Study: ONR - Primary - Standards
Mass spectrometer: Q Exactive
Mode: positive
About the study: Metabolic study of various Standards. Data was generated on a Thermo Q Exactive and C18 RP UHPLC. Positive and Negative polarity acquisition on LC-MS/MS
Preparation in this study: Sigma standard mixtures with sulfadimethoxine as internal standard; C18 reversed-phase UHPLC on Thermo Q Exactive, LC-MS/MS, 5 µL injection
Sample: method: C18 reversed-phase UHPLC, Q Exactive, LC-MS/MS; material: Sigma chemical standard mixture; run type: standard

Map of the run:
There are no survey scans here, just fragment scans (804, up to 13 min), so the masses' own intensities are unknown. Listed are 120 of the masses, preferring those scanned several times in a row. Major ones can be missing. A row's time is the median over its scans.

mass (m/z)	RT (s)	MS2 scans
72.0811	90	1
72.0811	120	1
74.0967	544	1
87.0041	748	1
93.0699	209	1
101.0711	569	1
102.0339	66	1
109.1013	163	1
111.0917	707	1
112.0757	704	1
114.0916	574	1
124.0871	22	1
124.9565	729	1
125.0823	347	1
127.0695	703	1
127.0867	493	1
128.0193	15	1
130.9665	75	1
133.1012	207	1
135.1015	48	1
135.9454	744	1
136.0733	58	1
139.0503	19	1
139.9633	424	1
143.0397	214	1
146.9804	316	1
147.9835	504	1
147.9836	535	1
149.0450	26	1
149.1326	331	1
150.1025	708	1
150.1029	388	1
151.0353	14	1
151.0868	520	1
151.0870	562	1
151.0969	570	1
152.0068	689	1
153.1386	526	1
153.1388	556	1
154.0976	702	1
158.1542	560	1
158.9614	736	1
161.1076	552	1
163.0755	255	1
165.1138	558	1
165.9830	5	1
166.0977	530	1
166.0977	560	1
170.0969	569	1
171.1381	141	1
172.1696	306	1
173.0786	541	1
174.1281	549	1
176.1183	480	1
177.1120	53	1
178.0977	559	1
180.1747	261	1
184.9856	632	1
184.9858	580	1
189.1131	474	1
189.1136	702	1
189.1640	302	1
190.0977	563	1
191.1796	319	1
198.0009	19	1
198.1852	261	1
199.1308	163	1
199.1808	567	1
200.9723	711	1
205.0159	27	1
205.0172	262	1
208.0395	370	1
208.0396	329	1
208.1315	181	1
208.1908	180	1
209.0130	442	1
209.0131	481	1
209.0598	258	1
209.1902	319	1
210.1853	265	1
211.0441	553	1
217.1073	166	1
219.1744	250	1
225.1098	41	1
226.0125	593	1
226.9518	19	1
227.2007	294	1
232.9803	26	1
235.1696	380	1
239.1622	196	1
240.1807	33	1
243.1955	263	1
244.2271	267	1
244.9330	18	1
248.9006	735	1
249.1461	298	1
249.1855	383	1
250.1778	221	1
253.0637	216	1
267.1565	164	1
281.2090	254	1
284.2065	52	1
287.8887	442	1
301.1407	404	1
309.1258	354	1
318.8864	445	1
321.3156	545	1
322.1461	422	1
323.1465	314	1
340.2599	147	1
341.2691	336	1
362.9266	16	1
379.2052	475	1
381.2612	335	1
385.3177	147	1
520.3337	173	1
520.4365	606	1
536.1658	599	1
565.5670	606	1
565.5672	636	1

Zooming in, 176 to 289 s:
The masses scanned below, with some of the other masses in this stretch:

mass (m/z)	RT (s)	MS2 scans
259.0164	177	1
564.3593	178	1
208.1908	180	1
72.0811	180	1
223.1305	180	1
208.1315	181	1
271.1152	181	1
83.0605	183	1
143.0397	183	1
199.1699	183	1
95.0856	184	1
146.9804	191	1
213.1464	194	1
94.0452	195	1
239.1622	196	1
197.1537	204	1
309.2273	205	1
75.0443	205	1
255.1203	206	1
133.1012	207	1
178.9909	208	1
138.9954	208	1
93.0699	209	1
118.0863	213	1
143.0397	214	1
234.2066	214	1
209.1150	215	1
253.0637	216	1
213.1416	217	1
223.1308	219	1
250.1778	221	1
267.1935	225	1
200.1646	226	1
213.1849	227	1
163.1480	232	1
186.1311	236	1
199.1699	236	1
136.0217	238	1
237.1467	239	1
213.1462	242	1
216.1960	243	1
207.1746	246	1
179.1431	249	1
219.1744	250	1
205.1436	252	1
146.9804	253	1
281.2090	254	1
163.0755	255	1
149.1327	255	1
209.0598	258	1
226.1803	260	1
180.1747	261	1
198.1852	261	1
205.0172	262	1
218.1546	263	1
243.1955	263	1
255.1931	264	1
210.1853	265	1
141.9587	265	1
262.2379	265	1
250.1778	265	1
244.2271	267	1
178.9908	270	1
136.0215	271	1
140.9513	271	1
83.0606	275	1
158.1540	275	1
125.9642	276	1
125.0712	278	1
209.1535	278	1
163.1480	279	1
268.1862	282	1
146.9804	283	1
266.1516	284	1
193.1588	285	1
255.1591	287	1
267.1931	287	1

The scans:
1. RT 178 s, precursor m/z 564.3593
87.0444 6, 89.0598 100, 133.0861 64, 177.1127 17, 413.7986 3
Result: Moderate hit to dodecaethylene glycol, OCCOCCOCCOCCOCCOCCOCCOCCOCCOCCOCCOCCO; C24H50O13 as [M+NH4]+. The formula is firmer than the structure.
Annotated peaks: 177.1127 = C8H17O4+; 133.0861 = C6H13O3+; 89.0598 = C4H9O2+; 87.0444 = C4H7O2+

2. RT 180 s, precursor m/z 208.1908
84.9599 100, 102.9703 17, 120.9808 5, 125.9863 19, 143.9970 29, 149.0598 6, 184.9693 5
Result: Ion formula probably C10H26NO3+. The call may need more than this one scan. Some main peaks are unassigned, so the spectrum may be mixed.

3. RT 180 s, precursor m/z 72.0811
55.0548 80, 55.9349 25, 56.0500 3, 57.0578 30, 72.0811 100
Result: Likely formula C4H9N ([M+H]+, ion C4H10N+). (p = 0.90).
Possible structures (probability): Pyrrolidine, C1CCNC1 as [M+H]+ (0.38); 1-amino-2-methylpropan-2-ol, CC(C)(O)CN as [M+H-H2O]+ (0.05); something else (0.57)
Annotated peaks: 72.0811 = C4H10N+ (precursor); 55.0548 = C4H7+

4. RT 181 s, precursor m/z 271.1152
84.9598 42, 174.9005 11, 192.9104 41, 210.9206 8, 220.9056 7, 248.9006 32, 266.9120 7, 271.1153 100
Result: Reads as inorganic or metal-containing ion. (p = 0.80)

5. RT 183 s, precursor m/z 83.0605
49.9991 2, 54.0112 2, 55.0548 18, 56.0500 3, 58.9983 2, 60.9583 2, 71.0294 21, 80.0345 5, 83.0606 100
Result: Likely formula C4H6N2 ([M+H]+, ion C4H7N2+).

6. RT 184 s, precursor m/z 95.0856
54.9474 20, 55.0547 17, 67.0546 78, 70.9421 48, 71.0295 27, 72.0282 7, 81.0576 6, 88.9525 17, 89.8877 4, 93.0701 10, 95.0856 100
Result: Ion formula C7H11+; adduct and structure open.

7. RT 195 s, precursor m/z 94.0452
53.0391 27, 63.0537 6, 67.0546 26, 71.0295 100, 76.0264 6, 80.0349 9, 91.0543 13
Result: No confident match or formula.

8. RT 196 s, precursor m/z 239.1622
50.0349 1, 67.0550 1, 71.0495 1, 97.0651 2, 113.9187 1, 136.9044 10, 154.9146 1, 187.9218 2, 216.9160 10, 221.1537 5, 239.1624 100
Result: No annotation.

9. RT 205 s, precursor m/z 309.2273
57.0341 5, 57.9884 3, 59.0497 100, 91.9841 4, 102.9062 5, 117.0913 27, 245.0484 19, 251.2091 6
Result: Likely formula C15H32O6 ([M+H]+, ion C15H33O6+). (p = 0.97). Likely class: Organooxygen compounds.
Possible structures for C15H32O6 [M+H]+ (probability): PPG (5), CC(O)COC(C)COC(C)COC(C)COC(C)CO (0.28); CC(O)COCC(C)OC(C)COCC(C)OC(C)CO (0.08); CC(O)COC(C)COCC(C)OCC(C)OCC(C)O (0.04); OCCCOCCCOCCCOCCCOCCCO (0.03); something else (0.57)
Annotated peaks: 117.0913 = C6H13O2+; 59.0497 = C3H7O+; 57.0341 = C3H5O+

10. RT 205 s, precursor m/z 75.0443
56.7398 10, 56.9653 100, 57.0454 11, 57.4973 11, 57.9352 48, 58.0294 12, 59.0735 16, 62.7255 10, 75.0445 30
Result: Reads as inorganic or metal-containing ion. (p = 0.80)

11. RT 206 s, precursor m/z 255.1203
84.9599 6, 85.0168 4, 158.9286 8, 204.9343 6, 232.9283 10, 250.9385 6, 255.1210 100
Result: Reads as inorganic or metal-containing ion. (p = 0.80)

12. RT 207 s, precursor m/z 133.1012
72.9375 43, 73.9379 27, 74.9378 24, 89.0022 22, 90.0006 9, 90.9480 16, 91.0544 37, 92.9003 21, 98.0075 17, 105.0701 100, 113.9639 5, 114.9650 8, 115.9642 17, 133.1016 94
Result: Ion formula C10H13+; adduct and structure open.

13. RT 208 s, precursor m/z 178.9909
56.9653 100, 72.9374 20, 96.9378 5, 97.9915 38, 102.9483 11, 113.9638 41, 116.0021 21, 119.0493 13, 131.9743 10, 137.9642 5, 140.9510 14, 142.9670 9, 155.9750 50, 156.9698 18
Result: Reads as inorganic or metal-containing ion. (p = 0.80)

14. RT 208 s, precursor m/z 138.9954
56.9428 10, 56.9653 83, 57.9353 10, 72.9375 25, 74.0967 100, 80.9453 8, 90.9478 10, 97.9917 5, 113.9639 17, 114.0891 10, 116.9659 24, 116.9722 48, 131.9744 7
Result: Reads as inorganic or metal-containing ion. (p = 0.80)

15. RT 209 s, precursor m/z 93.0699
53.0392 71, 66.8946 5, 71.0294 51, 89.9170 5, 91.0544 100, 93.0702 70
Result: Ion formula C7H9+; adduct and structure open.

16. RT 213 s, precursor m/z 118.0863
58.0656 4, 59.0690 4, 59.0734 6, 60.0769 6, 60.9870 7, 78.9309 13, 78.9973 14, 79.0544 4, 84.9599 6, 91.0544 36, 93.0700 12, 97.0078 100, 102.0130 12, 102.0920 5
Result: Ion formula C5H12NO2+; adduct and structure open. Some main peaks are unassigned, so the spectrum may be mixed.

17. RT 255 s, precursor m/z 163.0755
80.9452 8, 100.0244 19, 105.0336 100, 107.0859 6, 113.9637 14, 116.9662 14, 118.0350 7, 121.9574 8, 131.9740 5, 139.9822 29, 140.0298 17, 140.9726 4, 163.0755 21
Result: Ion formula C10H11O2+; adduct and structure open. (p = 0.94).
Possible structures (probability): 3-hydroxypropyl benzoate, O=C(OCCCO)c1ccccc1 as [M+H-H2O]+ (0.05); Benzoylacetone, CC(=O)CC(=O)c1ccccc1 as [M+H]+ (0.05); Allyl benzoate, C=CCOC(=O)c1ccccc1 as [M+H]+ (0.04); something else (0.86)
Annotated peaks: 163.0755 = C10H11O2+ (precursor); 107.0859 = C8H11+; 105.0336 = C7H5O+

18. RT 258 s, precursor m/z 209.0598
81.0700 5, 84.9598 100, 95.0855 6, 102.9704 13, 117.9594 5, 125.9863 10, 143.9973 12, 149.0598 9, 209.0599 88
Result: Probably not a sample metabolite as such: calcium adduct ion, CaC8H13N2O2+. (p = 0.62)

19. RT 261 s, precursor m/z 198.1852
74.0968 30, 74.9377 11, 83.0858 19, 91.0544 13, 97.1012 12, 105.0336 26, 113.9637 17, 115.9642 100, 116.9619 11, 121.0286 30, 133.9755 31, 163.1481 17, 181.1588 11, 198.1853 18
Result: Ion formula C12H24NO+; adduct and structure open. This scan alone may not settle the call. Some main peaks are unassigned, so the spectrum may be mixed.

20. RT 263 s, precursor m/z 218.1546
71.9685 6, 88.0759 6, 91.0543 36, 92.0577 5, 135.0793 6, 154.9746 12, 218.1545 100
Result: Ion formula probably C14H20NO+. (p = 0.68).
Annotated peaks: 218.1545 = C14H20NO+ (precursor); 91.0543 = C7H7+; 88.0759 = C4H10NO+

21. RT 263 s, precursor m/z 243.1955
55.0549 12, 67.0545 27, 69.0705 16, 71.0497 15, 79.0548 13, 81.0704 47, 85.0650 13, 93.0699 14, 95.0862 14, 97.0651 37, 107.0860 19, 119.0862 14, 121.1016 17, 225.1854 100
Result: A weak lead: FA 12:1 ester of ethylene glycol, C14H26O3, [M+H]+. (p = 0.58).
Annotated peaks: 225.1854 = C14H25O2+; 121.1016 = C9H13+; 119.0862 = C9H11+; 107.0860 = C8H11+; 97.0651 = C6H9O+; 95.0862 = C7H11+; 93.0699 = C7H9+; 85.0650 = C5H9O+; 81.0704 = C6H9+; 79.0548 = C6H7+; 71.0497 = C4H7O+; 69.0705 = C5H9+; 67.0545 = C5H7+; 55.0549 = C4H7+

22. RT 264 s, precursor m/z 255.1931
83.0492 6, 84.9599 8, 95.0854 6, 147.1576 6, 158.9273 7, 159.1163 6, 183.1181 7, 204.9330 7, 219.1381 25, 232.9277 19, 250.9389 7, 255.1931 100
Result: Unassigned.

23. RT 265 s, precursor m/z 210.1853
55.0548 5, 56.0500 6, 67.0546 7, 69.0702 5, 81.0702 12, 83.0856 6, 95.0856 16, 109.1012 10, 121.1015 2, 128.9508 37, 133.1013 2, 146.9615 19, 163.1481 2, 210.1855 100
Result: Ion formula probably C13H24NO+. (p = 0.53).
Annotated peaks: 210.1855 = C13H24NO+ (precursor); 163.1481 = C12H19+; 133.1013 = C10H13+; 121.1015 = C9H13+; 109.1012 = C8H13+; 95.0856 = C7H11+; 83.0856 = C6H11+; 81.0702 = C6H9+; 69.0702 = C5H9+; 67.0546 = C5H7+; 56.0500 = C3H6N+; 55.0548 = C4H7+

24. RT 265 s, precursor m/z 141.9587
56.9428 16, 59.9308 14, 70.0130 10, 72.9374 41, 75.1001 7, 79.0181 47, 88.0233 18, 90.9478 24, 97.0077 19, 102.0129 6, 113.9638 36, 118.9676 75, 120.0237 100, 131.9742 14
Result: Reads as inorganic or metal-containing ion. This scan alone may not settle the call. (p = 0.78)

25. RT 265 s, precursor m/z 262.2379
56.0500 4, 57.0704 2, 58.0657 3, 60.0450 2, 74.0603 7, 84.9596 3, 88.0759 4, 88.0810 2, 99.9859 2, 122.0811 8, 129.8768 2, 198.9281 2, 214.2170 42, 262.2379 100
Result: Tentatively N,N-bis(2-hydroxyethyl)decan-1-amine oxide, CCCCCCCCCC[N+]([O-])(CCO)CCO or a related isomer (C14H31NO3, [M+H]+). (p = 0.63).
Annotated peaks: 262.2379 = C14H32NO3+ (precursor); 214.2170 = C13H28NO+; 122.0811 = C4H12NO3+; 88.0759 = C4H10NO+; 74.0603 = C3H8NO+; 60.0450 = C2H6NO+; 58.0657 = C3H8N+; 57.0704 = C4H9+; 56.0500 = C3H6N+

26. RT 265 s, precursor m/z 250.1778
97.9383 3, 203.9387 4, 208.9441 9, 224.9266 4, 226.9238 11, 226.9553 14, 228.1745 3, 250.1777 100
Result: Reads as inorganic or metal-containing ion. (p = 0.80)

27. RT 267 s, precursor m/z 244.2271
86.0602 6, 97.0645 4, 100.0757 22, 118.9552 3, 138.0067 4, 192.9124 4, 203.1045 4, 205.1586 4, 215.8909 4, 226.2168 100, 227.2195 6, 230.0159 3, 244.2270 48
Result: Likely formula C14H29NO2 ([M+H]+, ion C14H30NO2+). (p = 0.93).
Annotated peaks: 244.2270 = C14H30NO2+ (precursor); 226.2168 = C14H28NO+; 100.0757 = C5H10NO+; 86.0602 = C4H8NO+

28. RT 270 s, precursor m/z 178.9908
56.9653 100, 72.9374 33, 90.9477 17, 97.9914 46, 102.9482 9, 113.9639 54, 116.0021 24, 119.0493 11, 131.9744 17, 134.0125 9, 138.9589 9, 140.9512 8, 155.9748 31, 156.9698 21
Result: Reads as inorganic or metal-containing ion. (p = 0.80)

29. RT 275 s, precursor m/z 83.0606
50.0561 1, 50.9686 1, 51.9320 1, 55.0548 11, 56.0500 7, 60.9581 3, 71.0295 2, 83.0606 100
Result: Ion formula probably C4H7N2+. The call may need more than this one scan.

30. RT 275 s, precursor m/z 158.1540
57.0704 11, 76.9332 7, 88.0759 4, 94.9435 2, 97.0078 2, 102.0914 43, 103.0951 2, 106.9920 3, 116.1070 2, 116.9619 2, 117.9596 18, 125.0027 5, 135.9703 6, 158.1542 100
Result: Likely formula C9H19NO ([M+H]+, ion C9H20NO+). (p = 0.91).
Annotated peaks: 158.1542 = C9H20NO+ (precursor); 102.0914 = C5H12NO+; 88.0759 = C4H10NO+; 57.0704 = C4H9+

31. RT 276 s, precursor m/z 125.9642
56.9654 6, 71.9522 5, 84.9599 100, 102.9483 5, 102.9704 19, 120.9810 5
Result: Reads as inorganic or metal-containing ion. (p = 0.80)

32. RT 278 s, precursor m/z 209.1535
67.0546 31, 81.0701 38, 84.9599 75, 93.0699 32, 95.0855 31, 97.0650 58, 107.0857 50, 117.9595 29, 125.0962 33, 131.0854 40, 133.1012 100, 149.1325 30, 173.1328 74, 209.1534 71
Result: Ion formula C13H21O2+; adduct and structure open. (p = 1.00).
Annotated peaks: 209.1534 = C13H21O2+ (precursor); 173.1328 = C13H17+; 149.1325 = C11H17+; 133.1012 = C10H13+; 131.0854 = C10H11+; 125.0962 = C8H13O+; 107.0857 = C8H11+; 97.0650 = C6H9O+; 95.0855 = C7H11+; 93.0699 = C7H9+; 81.0701 = C6H9+; 67.0546 = C5H7+

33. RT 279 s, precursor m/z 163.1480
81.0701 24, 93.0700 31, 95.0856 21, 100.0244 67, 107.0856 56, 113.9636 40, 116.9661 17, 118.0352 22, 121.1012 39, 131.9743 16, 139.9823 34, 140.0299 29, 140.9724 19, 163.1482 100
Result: Ion formula C12H19+; adduct and structure open.

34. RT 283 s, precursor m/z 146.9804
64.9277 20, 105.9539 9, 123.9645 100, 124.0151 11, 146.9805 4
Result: Reads as inorganic or metal-containing ion. (p = 0.80)

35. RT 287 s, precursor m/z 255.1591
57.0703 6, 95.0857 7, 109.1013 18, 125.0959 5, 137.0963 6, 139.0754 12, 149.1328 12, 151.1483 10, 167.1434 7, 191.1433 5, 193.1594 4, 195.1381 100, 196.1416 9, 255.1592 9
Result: Likely formula C14H22O4 ([M+H]+, ion C14H23O4+). (p = 0.91).
Annotated peaks: 255.1592 = C14H23O4+ (precursor); 195.1381 = C12H19O2+; 193.1594 = C13H21O+; 191.1433 = C13H19O+; 167.1434 = C11H19O+; 151.1483 = C11H19+; 149.1328 = C11H17+; 139.0754 = C8H11O2+; 137.0963 = C9H13O+; 125.0959 = C8H13O+; 109.1013 = C8H13+; 95.0857 = C7H11+; 57.0703 = C4H9+

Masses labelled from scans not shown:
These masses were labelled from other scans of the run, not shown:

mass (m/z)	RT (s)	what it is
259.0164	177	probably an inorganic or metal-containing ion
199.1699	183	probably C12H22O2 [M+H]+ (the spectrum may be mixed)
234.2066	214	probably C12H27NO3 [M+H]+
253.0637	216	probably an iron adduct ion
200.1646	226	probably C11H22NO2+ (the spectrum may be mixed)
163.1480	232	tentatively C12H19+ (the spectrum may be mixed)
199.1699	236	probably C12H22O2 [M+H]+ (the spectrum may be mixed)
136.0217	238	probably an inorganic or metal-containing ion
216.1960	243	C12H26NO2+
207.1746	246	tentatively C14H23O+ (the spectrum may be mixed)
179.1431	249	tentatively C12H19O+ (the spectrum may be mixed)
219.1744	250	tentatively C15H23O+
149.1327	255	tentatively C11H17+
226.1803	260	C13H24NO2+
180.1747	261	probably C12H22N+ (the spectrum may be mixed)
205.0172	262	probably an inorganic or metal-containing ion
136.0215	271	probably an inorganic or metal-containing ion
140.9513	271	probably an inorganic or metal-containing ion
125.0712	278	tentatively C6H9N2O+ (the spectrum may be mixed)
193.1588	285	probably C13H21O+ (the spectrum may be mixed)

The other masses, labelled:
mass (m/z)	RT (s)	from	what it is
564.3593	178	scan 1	tentatively dodecaethylene glycol or an isomer, C24H50O13 [M+NH4]+, usually a lab contaminant
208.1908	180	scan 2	tentatively C10H26NO3+ (the spectrum may be mixed)
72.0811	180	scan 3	probably C4H9N [M+H]+
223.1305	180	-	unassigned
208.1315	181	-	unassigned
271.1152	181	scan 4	probably an inorganic or metal-containing ion
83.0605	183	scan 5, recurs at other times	probably C4H6N2 [M+H]+ (perhaps background, or a peak's tail)
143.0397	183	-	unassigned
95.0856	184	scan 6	probably C7H11+
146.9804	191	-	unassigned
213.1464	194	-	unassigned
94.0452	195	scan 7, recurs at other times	unassigned (perhaps background, or a peak's tail)
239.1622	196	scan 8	unassigned
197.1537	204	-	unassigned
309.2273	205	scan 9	probably C15H32O6 [M+H]+
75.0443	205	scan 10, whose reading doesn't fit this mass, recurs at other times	unassigned (perhaps background, or a peak's tail)
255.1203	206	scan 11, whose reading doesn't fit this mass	unassigned
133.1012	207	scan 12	probably C10H13+
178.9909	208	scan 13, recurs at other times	probably an inorganic or metal-containing ion (perhaps background, or a peak's tail)
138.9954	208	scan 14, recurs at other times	probably an inorganic or metal-containing ion (perhaps background, or a peak's tail)
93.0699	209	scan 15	probably C7H9+
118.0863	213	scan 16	probably C5H12NO2+ (the spectrum may be mixed)
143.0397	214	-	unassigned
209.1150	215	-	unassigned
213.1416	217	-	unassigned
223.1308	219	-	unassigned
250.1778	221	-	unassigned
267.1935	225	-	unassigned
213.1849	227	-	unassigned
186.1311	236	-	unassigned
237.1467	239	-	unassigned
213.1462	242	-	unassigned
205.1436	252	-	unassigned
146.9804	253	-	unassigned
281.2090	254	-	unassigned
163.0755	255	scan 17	C10H11O2+
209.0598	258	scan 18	probably a calcium adduct ion
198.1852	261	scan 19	probably C12H24NO+ (the spectrum may be mixed)
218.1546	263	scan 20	tentatively C14H20NO+
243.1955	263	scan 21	tentatively FA 12:1 ester of ethylene glycol, C14H26O3 [M+H]+, usually a lab contaminant
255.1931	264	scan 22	unassigned
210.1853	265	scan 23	tentatively C13H24NO+
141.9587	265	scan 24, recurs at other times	probably an inorganic or metal-containing ion (perhaps background, or a peak's tail)
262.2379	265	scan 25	tentatively N,N-bis(2-hydroxyethyl)decan-1-amine oxide or an isomer, C14H31NO3 [M+H]+, usually a lab contaminant
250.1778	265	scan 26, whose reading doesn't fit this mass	unassigned
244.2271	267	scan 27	probably C14H29NO2 [M+H]+
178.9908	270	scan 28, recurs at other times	probably an inorganic or metal-containing ion (perhaps background, or a peak's tail)
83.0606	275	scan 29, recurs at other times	tentatively C4H7N2+ (perhaps background, or a peak's tail)
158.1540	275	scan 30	probably C9H19NO [M+H]+
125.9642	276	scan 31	probably an inorganic or metal-containing ion
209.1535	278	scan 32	C13H21O2+
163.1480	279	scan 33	probably C12H19+
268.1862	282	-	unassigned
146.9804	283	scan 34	probably an inorganic or metal-containing ion
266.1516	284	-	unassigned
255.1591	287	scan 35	probably C14H22O4 [M+H]+
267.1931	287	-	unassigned